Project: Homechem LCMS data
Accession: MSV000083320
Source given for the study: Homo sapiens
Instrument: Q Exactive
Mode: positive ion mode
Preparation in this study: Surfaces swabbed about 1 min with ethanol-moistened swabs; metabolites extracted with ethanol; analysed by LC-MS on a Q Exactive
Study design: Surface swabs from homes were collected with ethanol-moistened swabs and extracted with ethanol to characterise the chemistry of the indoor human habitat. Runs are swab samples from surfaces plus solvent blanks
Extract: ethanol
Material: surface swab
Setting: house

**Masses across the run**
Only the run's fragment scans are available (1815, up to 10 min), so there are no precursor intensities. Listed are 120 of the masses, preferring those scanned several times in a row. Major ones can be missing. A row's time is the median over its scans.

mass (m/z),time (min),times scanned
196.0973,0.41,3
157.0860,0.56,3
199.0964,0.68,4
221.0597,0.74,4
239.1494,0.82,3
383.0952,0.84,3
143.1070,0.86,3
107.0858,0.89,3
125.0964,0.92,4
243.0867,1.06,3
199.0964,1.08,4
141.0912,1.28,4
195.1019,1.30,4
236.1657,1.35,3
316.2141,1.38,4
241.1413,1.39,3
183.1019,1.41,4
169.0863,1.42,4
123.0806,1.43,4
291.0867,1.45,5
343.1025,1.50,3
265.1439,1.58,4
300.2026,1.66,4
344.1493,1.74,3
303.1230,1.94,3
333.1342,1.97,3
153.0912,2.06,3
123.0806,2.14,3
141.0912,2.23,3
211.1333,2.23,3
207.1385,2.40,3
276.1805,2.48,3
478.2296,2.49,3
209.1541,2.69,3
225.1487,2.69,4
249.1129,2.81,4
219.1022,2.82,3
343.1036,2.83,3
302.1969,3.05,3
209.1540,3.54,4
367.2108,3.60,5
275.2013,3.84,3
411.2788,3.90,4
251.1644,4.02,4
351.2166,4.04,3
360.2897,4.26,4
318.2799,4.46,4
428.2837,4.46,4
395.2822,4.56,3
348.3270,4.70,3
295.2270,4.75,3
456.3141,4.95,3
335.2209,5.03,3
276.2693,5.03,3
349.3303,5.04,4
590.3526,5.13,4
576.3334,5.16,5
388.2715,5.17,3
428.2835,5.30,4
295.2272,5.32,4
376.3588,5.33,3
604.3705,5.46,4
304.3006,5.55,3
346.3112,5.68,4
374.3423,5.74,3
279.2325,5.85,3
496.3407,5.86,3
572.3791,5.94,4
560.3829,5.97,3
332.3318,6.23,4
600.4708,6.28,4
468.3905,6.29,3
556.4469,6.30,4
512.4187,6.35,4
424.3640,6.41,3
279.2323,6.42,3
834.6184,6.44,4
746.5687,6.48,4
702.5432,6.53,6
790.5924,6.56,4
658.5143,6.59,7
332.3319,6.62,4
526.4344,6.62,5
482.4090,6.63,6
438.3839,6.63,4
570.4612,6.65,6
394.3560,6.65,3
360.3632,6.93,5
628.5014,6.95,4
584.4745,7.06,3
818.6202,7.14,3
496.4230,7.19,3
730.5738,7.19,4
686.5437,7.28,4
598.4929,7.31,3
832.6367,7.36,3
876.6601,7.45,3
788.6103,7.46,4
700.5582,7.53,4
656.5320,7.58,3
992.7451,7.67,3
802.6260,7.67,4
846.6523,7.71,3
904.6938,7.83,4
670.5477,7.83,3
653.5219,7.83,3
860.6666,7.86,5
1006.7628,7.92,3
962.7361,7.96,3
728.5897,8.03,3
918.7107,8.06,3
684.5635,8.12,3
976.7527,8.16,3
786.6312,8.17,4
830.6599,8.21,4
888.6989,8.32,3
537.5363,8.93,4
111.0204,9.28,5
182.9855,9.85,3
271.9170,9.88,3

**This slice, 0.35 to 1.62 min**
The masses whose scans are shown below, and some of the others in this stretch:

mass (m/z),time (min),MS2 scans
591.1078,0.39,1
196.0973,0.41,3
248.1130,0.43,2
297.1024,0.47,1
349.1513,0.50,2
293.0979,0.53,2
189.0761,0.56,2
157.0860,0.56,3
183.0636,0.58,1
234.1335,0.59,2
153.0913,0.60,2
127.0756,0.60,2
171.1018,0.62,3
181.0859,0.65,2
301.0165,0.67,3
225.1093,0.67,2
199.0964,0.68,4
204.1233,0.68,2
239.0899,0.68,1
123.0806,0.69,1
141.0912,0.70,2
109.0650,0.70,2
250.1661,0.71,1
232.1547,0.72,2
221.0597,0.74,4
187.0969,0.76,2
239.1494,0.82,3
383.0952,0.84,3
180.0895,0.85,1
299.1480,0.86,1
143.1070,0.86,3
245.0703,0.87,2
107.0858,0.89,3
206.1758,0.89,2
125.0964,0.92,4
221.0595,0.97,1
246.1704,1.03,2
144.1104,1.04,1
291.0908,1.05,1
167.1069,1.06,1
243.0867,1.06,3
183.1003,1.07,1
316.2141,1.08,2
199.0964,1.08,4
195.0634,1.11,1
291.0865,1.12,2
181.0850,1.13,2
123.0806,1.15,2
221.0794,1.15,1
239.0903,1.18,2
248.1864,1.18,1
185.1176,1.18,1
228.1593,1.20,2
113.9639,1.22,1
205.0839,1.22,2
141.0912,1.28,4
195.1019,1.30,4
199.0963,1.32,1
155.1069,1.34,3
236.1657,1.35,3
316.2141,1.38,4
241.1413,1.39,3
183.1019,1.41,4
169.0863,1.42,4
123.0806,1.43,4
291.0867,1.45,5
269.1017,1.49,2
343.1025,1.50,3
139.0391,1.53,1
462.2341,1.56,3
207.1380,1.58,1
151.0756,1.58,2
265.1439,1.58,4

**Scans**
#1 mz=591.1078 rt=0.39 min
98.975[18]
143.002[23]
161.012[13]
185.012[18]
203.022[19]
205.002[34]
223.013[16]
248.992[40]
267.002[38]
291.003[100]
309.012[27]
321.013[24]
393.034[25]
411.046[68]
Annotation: Neutral losses: C6H12O6 to 411.046, C12H20O10 to 267.002.

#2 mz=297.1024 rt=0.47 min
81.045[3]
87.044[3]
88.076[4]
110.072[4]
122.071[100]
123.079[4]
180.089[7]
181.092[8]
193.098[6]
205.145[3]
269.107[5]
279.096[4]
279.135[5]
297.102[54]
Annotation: Best ion formula, uncertain: C12H17N4O3S+. A better scan would help confirm this. (p = 0.76).
Assigned peaks:
m/z 122.071 C6H8N3+
m/z 193.098 C10H13N2O2+
m/z 269.107 C11H17N4O2S+
m/z 297.102 precursor

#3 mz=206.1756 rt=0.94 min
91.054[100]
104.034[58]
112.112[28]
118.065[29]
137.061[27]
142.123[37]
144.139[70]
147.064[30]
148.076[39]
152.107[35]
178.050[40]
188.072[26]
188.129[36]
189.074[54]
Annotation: Best ion formula, uncertain: C10H24NO3+.

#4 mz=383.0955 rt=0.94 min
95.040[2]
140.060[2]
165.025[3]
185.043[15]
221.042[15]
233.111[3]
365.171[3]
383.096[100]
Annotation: Ion C15H20NaO10+, likely [M+Na]+ of C15H20O10; structure open. (p = 0.96).
Chance of each structure for C15H20O10 [M+Na]+:
Glucosyringic acid, COc1cc(C(=O)O)cc(OC)c1OC1OC(CO)C(O)C(O)C1O: 0.09
Benzoic acid + 1O, 2MeO, O-Hex, COc1cc(C(=O)OC2OC(CO)C(O)C(O)C2O)cc(OC)c1O: 0.08
COc1cc(C(=O)OC2OC(CO)C(O)C(O)C2O)cc(O)c1OC: 0.04
something else: 0.79
Assigned peaks:
m/z 185.043 C6H10NaO5+
m/z 221.042 C9H10NaO5+
m/z 383.096 precursor

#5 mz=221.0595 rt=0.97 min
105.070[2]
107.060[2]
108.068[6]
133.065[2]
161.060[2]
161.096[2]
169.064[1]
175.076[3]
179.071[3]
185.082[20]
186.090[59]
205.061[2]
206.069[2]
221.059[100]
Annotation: Ion C10H10ClN4+, likely [M+H]+ of C10H9ClN4; structure open. A better scan would help confirm this. (p = 0.91).
Chance of each structure for C10H9ClN4 [M+H]+:
4-N-(6-chloropyridazin-3-yl)benzene-1,4-diamine, Nc1ccc(Nc2ccc(Cl)nn2)cc1: 0.26
4-N-(5-chloropyrimidin-2-yl)benzene-1,4-diamine, Nc1ccc(Nc2ncc(Cl)cn2)cc1: 0.04
Nc1ccc(Nc2nccc(Cl)n2)cc1 (in silico): 0.03
something else: 0.67
Assigned peaks:
m/z 185.082 C10H9N4+
m/z 186.090 C10H10N4+•
m/z 221.059 precursor

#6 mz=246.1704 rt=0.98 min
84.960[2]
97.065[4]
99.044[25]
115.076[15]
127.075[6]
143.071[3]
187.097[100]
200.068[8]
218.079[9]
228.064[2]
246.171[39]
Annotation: Ion C12H24NO4+, likely [M]+ of C12H24NO4; structure open. (p = 0.90).
Assigned peaks:
m/z 97.065 C6H9O+
m/z 99.044 C5H7O2+
m/z 115.076 C6H11O2+
m/z 127.075 C7H11O2+
m/z 187.097 C9H15O4+
m/z 246.171 precursor

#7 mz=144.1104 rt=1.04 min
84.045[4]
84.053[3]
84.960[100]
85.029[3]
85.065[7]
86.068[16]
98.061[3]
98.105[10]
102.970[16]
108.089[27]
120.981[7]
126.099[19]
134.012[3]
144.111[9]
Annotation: Best ion formula, uncertain: C8H15O2+. The selected precursor is its M+1 isotope peak.

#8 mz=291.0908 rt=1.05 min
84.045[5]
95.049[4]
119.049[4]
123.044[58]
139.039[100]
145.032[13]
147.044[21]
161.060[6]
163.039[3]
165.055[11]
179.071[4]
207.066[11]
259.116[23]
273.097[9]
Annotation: Neutral losses: C6H10O4 to 145.032. Small ions: 139.039 C7H7O3+, 123.044 C7H7O2+. Candidate ion formulas, none certain: C12H19O6S+, score 0.46.

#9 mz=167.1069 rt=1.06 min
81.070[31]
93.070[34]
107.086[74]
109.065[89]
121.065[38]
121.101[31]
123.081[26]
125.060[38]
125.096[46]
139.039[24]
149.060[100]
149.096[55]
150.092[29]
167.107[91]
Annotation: The ion is C10H15O2+. (p = 1.00).
Assigned peaks:
m/z 81.070 C6H9+
m/z 93.070 C7H9+
m/z 107.086 C8H11+
m/z 109.065 C7H9O+
m/z 121.065 C8H9O+
m/z 121.101 C9H13+
m/z 123.081 C8H11O+
m/z 125.060 C7H9O2+
m/z 125.096 C8H13O+
m/z 149.096 C10H13O+
m/z 167.107 precursor

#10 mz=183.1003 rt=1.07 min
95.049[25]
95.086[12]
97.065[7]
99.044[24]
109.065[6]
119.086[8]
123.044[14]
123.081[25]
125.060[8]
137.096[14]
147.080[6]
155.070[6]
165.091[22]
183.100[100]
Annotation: Neutral losses: 2 H2O to 147.080. Small ions: 155.070 C8H11O3+, 137.096 C9H13O+, 125.060 C7H9O2+, 123.081 C8H11O+, 123.044 C7H7O2+, 119.086 C9H11+, 109.065 C7H9O+, 99.044 C5H7O2+, 97.065 C6H9O+, 95.086 C7H11+, 95.049 C6H7O+.

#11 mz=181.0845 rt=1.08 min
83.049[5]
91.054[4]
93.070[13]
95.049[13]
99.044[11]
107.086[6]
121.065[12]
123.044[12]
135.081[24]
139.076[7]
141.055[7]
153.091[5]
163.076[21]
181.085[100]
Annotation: Best ion formula, uncertain: C8H14NaO3+. This spectrum alone may not be enough to confirm it. (p = 0.72).
Assigned peaks:
m/z 83.049 C5H7O+
m/z 91.054 C7H7+
m/z 93.070 C7H9+
m/z 95.049 C6H7O+
m/z 99.044 C5H7O2+
m/z 107.086 C8H11+
m/z 121.065 C8H9O+
m/z 139.076 C8H11O2+
m/z 181.085 precursor

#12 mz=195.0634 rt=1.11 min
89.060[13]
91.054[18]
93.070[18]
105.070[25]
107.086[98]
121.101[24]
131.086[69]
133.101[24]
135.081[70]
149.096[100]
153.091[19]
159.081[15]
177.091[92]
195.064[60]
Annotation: Best ion formula, uncertain: C8H12NaO4+.

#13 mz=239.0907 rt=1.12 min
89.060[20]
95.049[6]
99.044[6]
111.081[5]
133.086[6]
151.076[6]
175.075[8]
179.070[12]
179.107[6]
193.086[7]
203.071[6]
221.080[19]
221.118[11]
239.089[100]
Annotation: Best ion formula, uncertain: C10H16NaO5+. A better scan would help confirm this. (p = 0.62).
Assigned peaks:
m/z 89.060 C4H9O2+
m/z 95.049 C6H7O+
m/z 99.044 C5H7O2+
m/z 111.081 C7H11O+
m/z 133.086 C6H13O3+
m/z 151.076 C9H11O2+
m/z 179.070 C10H11O3+
m/z 239.089 precursor

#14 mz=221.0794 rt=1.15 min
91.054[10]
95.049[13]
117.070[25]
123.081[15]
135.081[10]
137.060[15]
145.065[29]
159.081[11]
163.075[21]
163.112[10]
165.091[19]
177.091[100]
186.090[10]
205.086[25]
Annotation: Ion C10H14NaO4+, likely [M+Na]+ of C10H14O4; structure open. This ion alone may not settle the call. (p = 0.79).
Assigned peaks:
m/z 91.054 C7H7+
m/z 95.049 C6H7O+
m/z 117.070 C9H9+
m/z 123.081 C8H11O+
m/z 135.081 C9H11O+
m/z 137.060 C8H9O2+
m/z 145.065 C10H9O+
m/z 163.075 C10H11O2+

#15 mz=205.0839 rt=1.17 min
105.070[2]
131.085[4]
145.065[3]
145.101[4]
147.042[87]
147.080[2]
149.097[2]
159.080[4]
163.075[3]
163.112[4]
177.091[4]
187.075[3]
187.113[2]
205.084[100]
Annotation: Best ion formula, uncertain: C10H14NaO3+. (p = 0.73).
Chance of each structure for C10H14O3 [M+Na]+:
2,2,6-trimethyl-7,7a-dihydro-3aH-1,3-benzodioxol-4-one, CC1=CC(=O)C2OC(C)(C)OC2C1: 0.09
2,2-dimethyl-4,4a,8,8a-tetrahydro-1,3-benzodioxin-5-one, CC1(C)OCC2C(=O)C=CCC2O1: 0.07
5-[(4S)-2,2-dimethyl-1,3-dioxolan-4-yl]penta-2,4-dienal, CC1(C)OCC(C=CC=CC=O)O1: 0.06
2,2,3a-trimethyl-4,7a-dihydro-1,3-benzodioxol-5-one, CC1(C)OC2C=CC(=O)CC2(C)O1: 0.04
2,2,7a-trimethyl-3a,4-dihydro-1,3-benzodioxol-5-one, CC1(C)OC2CC(=O)C=CC2(C)O1: 0.03
something else: 0.71
Assigned peaks:
m/z 131.085 C10H11+
m/z 147.042 C7H8NaO2+
m/z 205.084 precursor

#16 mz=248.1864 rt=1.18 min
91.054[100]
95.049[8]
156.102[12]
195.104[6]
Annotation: The ion is C12H26NO4+. (p = 0.93). Class: Carboxylic acids and derivatives. A better scan would help confirm this.
Assigned peaks:
m/z 91.054 C7H7+
m/z 95.049 C6H7O+

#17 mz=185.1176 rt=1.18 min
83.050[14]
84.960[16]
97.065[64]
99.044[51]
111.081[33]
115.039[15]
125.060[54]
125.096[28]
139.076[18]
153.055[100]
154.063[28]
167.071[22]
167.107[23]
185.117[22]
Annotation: Ion C10H17O3+, likely [M+H]+ of C10H16O3; structure open. (p = 0.86).
Assigned peaks:
m/z 83.050 C5H7O+
m/z 97.065 C6H9O+
m/z 99.044 C5H7O2+
m/z 111.081 C7H11O+
m/z 115.039 C5H7O3+
m/z 125.060 C7H9O2+
m/z 125.096 C8H13O+
m/z 139.076 C8H11O2+
m/z 167.107 C10H15O2+
m/z 185.117 precursor

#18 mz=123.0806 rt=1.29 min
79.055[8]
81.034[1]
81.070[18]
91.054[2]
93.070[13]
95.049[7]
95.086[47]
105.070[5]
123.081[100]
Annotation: The ion is C8H11O+. (p = 1.00).
Assigned peaks:
m/z 79.055 C6H7+
m/z 81.070 C6H9+
m/z 91.054 C7H7+
m/z 93.070 C7H9+
m/z 95.049 C6H7O+
m/z 95.086 C7H11+
m/z 105.070 C8H9+
m/z 123.081 precursor

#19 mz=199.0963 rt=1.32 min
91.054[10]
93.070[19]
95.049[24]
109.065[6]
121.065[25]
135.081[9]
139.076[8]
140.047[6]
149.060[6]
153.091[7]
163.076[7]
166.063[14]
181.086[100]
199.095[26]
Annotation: Ion C10H15O4+, likely [M+H]+ of C10H14O4; structure open. (p = 0.91).
Assigned peaks:
m/z 91.054 C7H7+
m/z 93.070 C7H9+
m/z 95.049 C6H7O+
m/z 109.065 C7H9O+
m/z 121.065 C8H9O+
m/z 135.081 C9H11O+
m/z 139.076 C8H11O2+
m/z 149.060 C9H9O2+
m/z 153.091 C9H13O2+
m/z 163.076 C10H11O2+
m/z 166.063 C9H10O3+•
m/z 181.086 C10H13O3+
m/z 199.095 precursor

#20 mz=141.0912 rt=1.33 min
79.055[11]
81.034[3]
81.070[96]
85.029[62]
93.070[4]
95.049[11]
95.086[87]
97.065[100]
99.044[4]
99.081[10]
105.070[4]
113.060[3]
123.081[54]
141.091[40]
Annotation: The ion is C8H13O2+. (p = 1.00).
Chance of each structure:
3-(oxan-2-yl)propanoic acid, O=C(O)CCC1CCCCO1 as [M+H-H2O]+: 0.11
Dimedone, CC1(C)CC(=O)CC(=O)C1 as [M+H]+: 0.10
5-(1-hydroxy-2-methylpropyl)oxolan-2-one, CC(C)C(O)C1CCC(=O)O1 as [M+H-H2O]+: 0.06
something else: 0.73
Assigned peaks:
m/z 79.055 C6H7+
m/z 81.070 C6H9+
m/z 85.029 C4H5O2+
m/z 93.070 C7H9+
m/z 95.049 C6H7O+
m/z 95.086 C7H11+
m/z 97.065 C6H9O+
m/z 99.044 C5H7O2+
m/z 99.081 C6H11O+
m/z 105.070 C8H9+
m/z 123.081 C8H11O+
m/z 141.091 precursor

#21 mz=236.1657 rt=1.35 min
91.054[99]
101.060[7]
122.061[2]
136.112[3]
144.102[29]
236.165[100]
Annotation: Ion C14H22NO2+, likely [M]+ of C14H22NO2; structure open. (p = 0.72).
Chance of each structure for C14H22NO2 [M]+:
C[N+](C)(CCCCC(=O)O)Cc1ccccc1 (in silico): 0.17
something else: 0.83
Assigned peaks:
m/z 91.054 C7H7+
m/z 101.060 C5H9O2+
m/z 144.102 C7H14NO2+
m/z 236.165 precursor

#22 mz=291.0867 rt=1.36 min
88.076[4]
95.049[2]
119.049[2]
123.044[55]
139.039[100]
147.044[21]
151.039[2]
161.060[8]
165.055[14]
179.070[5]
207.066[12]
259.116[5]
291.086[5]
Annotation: Putatively epicatechin (C15H14O6, [M+H]+): Oc1cc(O)c2c(c1)OC(c1ccc(O)c(O)c1)C(O)C2 The isomer 3`,4,4`,5,7-Pentahydroxyflavan (Oc1cc(O)c2c(c1)OC(c1ccc(O)c(O)c1)CC2O) fits about as well.
Assigned peaks:
m/z 95.049 C6H7O+
m/z 119.049 C8H7O+
m/z 123.044 C7H7O2+
m/z 139.039 C7H7O3+
m/z 147.044 C9H7O2+
m/z 151.039 C8H7O3+
m/z 161.060 C10H9O2+
m/z 165.055 C9H9O3+
m/z 179.070 C10H11O3+
m/z 207.066 C11H11O4+
m/z 291.086 precursor

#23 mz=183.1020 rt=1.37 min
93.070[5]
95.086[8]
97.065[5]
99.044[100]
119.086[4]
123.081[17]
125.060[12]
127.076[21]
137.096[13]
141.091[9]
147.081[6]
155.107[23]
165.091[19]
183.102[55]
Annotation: The ion is C10H15O3+. (p = 1.00).
Assigned peaks:
m/z 93.070 C7H9+
m/z 95.086 C7H11+
m/z 97.065 C6H9O+
m/z 99.044 C5H7O2+
m/z 119.086 C9H11+
m/z 123.081 C8H11O+
m/z 125.060 C7H9O2+
m/z 127.076 C7H11O2+
m/z 137.096 C9H13O+
m/z 141.091 C8H13O2+
m/z 147.081 C10H11O+
m/z 155.107 C9H15O2+
m/z 165.091 C10H13O2+
m/z 183.102 precursor

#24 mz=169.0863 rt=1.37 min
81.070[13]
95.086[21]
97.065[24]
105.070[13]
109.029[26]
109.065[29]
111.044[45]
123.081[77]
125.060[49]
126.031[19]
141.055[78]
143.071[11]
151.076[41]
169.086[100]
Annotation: The ion is C9H13O3+. (p = 1.00).
Assigned peaks:
m/z 81.070 C6H9+
m/z 95.086 C7H11+
m/z 97.065 C6H9O+
m/z 105.070 C8H9+
m/z 109.029 C6H5O2+
m/z 109.065 C7H9O+
m/z 111.044 C6H7O2+
m/z 123.081 C8H11O+
m/z 125.060 C7H9O2+
m/z 126.031 C6H6O3+•
m/z 141.055 C7H9O3+
m/z 143.071 C7H11O3+
m/z 151.076 C9H11O2+
m/z 169.086 precursor

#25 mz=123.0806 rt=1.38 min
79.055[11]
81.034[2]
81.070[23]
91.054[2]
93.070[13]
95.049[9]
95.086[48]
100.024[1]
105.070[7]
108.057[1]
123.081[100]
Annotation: The ion is C8H11O+. (p = 1.00).
Assigned peaks:
m/z 79.055 C6H7+
m/z 81.034 C5H5O+
m/z 81.070 C6H9+
m/z 93.070 C7H9+
m/z 95.049 C6H7O+
m/z 95.086 C7H11+
m/z 105.070 C8H9+
m/z 123.081 precursor

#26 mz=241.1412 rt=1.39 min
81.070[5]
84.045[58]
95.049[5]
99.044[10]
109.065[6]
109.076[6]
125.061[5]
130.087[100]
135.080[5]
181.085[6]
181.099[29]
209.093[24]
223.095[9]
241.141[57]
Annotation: Candidate ion formulas, none certain: C9H17N6O2+, score 0.59. Top candidate: [M+H]+ of C9H16N6O2. If C9H17N6O2+: peaks explained: 130.087 C6H12NO2+, 109.076 C6H9N2+, 99.044 C5H7O2+, 84.045 C4H6NO+.

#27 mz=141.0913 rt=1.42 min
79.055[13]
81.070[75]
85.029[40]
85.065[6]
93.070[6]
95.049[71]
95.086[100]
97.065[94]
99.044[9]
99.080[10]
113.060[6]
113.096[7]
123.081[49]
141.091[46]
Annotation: The ion is C8H13O2+. (p = 1.00).
Chance of each structure:
3-(oxan-2-yl)propanoic acid, O=C(O)CCC1CCCCO1 as [M+H-H2O]+: 0.11
Dimedone, CC1(C)CC(=O)CC(=O)C1 as [M+H]+: 0.10
5-(1-hydroxy-2-methylpropyl)oxolan-2-one, CC(C)C(O)C1CCC(=O)O1 as [M+H-H2O]+: 0.06
something else: 0.73
Assigned peaks:
m/z 79.055 C6H7+
m/z 81.070 C6H9+
m/z 85.029 C4H5O2+
m/z 85.065 C5H9O+
m/z 93.070 C7H9+
m/z 95.049 C6H7O+
m/z 95.086 C7H11+
m/z 97.065 C6H9O+
m/z 99.044 C5H7O2+
m/z 99.080 C6H11O+
m/z 113.060 C6H9O2+
m/z 113.096 C7H13O+
m/z 123.081 C8H11O+
m/z 141.091 precursor

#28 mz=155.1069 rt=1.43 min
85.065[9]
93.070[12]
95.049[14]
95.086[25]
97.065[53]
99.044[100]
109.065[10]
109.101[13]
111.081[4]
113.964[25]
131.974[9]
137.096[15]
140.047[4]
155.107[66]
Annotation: The ion is C9H15O2+. (p = 1.00).
Assigned peaks:
m/z 85.065 C5H9O+
m/z 93.070 C7H9+
m/z 95.049 C6H7O+
m/z 95.086 C7H11+
m/z 97.065 C6H9O+
m/z 99.044 C5H7O2+
m/z 109.065 C7H9O+
m/z 109.101 C8H13+
m/z 111.081 C7H11O+
m/z 137.096 C9H13O+
m/z 155.107 precursor

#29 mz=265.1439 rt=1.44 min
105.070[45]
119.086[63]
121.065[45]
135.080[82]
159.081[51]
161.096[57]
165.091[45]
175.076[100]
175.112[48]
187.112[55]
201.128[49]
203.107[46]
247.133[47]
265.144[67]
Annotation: The ion is C15H21O4+. (p = 1.00).
Assigned peaks:
m/z 105.070 C8H9+
m/z 119.086 C9H11+
m/z 121.065 C8H9O+
m/z 135.080 C9H11O+
m/z 159.081 C11H11O+
m/z 161.096 C11H13O+
m/z 165.091 C10H13O2+
m/z 175.076 C11H11O2+
m/z 175.112 C12H15O+
m/z 187.112 C13H15O+
m/z 201.128 C14H17O+
m/z 203.107 C13H15O2+
m/z 247.133 C15H19O3+
m/z 265.144 precursor

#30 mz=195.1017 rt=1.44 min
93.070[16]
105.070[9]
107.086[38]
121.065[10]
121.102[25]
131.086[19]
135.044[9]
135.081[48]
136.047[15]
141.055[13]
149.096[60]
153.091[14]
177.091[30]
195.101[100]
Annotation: The ion is C11H15O3+. (p = 1.00).
Assigned peaks:
m/z 93.070 C7H9+
m/z 105.070 C8H9+
m/z 107.086 C8H11+
m/z 121.065 C8H9O+
m/z 121.102 C9H13+
m/z 131.086 C10H11+
m/z 135.044 C8H7O2+
m/z 135.081 C9H11O+
m/z 141.055 C7H9O3+
m/z 149.096 C10H13O+
m/z 153.091 C9H13O2+
m/z 177.091 C11H13O2+
m/z 195.101 precursor

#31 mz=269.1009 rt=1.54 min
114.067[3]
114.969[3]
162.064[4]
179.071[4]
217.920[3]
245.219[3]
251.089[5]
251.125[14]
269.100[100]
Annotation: Best ion formula, uncertain: C11H18NaO6+. A better scan would help confirm this.

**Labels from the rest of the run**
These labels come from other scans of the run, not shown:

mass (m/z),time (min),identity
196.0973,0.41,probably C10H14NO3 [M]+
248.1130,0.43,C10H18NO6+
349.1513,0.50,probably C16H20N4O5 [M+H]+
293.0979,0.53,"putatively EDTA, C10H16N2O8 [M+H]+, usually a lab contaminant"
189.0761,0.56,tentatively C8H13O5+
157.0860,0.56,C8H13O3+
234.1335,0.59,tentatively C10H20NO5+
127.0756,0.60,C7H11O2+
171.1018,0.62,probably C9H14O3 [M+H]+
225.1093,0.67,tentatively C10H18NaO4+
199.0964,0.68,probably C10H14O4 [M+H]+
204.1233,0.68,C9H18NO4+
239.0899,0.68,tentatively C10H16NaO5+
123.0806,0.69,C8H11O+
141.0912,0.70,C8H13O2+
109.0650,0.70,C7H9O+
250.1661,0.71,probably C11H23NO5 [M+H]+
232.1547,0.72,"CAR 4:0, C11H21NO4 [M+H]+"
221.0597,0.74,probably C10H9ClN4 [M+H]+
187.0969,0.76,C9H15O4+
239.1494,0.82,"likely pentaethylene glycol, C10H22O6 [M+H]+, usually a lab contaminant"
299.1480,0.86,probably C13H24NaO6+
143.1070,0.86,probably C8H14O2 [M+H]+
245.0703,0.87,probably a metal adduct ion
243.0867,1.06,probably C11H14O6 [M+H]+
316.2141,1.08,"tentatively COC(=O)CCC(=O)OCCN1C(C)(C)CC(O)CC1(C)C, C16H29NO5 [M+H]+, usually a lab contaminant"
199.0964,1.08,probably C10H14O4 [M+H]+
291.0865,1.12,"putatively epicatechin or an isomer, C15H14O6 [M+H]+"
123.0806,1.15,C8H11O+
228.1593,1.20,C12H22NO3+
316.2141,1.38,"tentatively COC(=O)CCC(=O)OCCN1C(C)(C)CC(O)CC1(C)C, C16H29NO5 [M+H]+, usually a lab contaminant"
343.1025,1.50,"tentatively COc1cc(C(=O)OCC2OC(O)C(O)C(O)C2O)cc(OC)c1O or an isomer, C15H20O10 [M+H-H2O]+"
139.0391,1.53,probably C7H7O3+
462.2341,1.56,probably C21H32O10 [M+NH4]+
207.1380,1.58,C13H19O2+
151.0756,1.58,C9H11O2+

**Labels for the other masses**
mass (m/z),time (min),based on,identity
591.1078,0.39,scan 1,unlabelled
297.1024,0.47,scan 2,tentatively C12H17N4O3S+
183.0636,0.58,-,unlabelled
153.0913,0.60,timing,probably [M+H-H2O]+ of the molecule that gives 171.1018 (C9H14O3)
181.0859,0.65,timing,probably [M+H-H2O]+ of the molecule that gives 199.0964 (C10H14O4)
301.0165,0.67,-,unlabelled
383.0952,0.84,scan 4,probably C15H20O10 [M+Na]+
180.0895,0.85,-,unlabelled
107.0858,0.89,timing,probably [M+H-2H2O]+ of the molecule that gives 143.1070 (C8H14O2)
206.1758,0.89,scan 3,tentatively C10H24NO3+
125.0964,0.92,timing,probably [M+H-H2O]+ of the molecule that gives 143.1070 (C8H14O2)
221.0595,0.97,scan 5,probably C10H9ClN4 [M+H]+
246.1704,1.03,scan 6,probably C12H24NO4 [M]+
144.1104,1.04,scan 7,perhaps an isotope peak of C8H15O2+
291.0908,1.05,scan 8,unlabelled
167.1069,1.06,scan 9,C10H15O2+
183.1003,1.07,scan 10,unlabelled
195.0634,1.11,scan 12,tentatively C8H12NaO4+
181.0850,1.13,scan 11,tentatively C8H14NaO3+
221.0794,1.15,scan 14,probably C10H14O4 [M+Na]+
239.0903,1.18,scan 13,tentatively C10H16NaO5+
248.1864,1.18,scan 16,probably C12H26NO4+
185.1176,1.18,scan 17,probably C10H16O3 [M+H]+
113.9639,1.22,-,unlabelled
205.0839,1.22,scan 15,tentatively C10H14NaO3+
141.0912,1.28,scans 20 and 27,C8H13O2+
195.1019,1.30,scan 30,C11H15O3+
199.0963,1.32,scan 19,probably C10H14O4 [M+H]+
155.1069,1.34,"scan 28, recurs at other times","C9H15O2+ (perhaps background, or a peak's tail)"
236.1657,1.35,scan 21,probably C14H22NO2 [M]+
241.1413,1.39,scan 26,unlabelled
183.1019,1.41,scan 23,C10H15O3+
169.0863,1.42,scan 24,C9H13O3+
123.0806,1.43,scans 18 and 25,C8H11O+
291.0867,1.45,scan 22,"putatively epicatechin or an isomer, C15H14O6 [M+H]+"
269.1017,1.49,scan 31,tentatively C11H18NaO6+
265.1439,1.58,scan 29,C15H21O4+

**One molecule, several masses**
- At 0.62 min, 2 masses probably come from one molecule, C9H14O3: 171.1018 [M+H]+ and 153.0913 [M+H-H2O]+.
- At 0.68 min, 2 masses probably come from one molecule, C10H14O4: 199.0964 [M+H]+ and 181.0859 [M+H-H2O]+.
- At 0.86 min, 3 masses probably come from one molecule, C8H14O2: 143.1070 [M+H]+, 125.0964 [M+H-H2O]+ and 107.0858 [M+H-2H2O]+.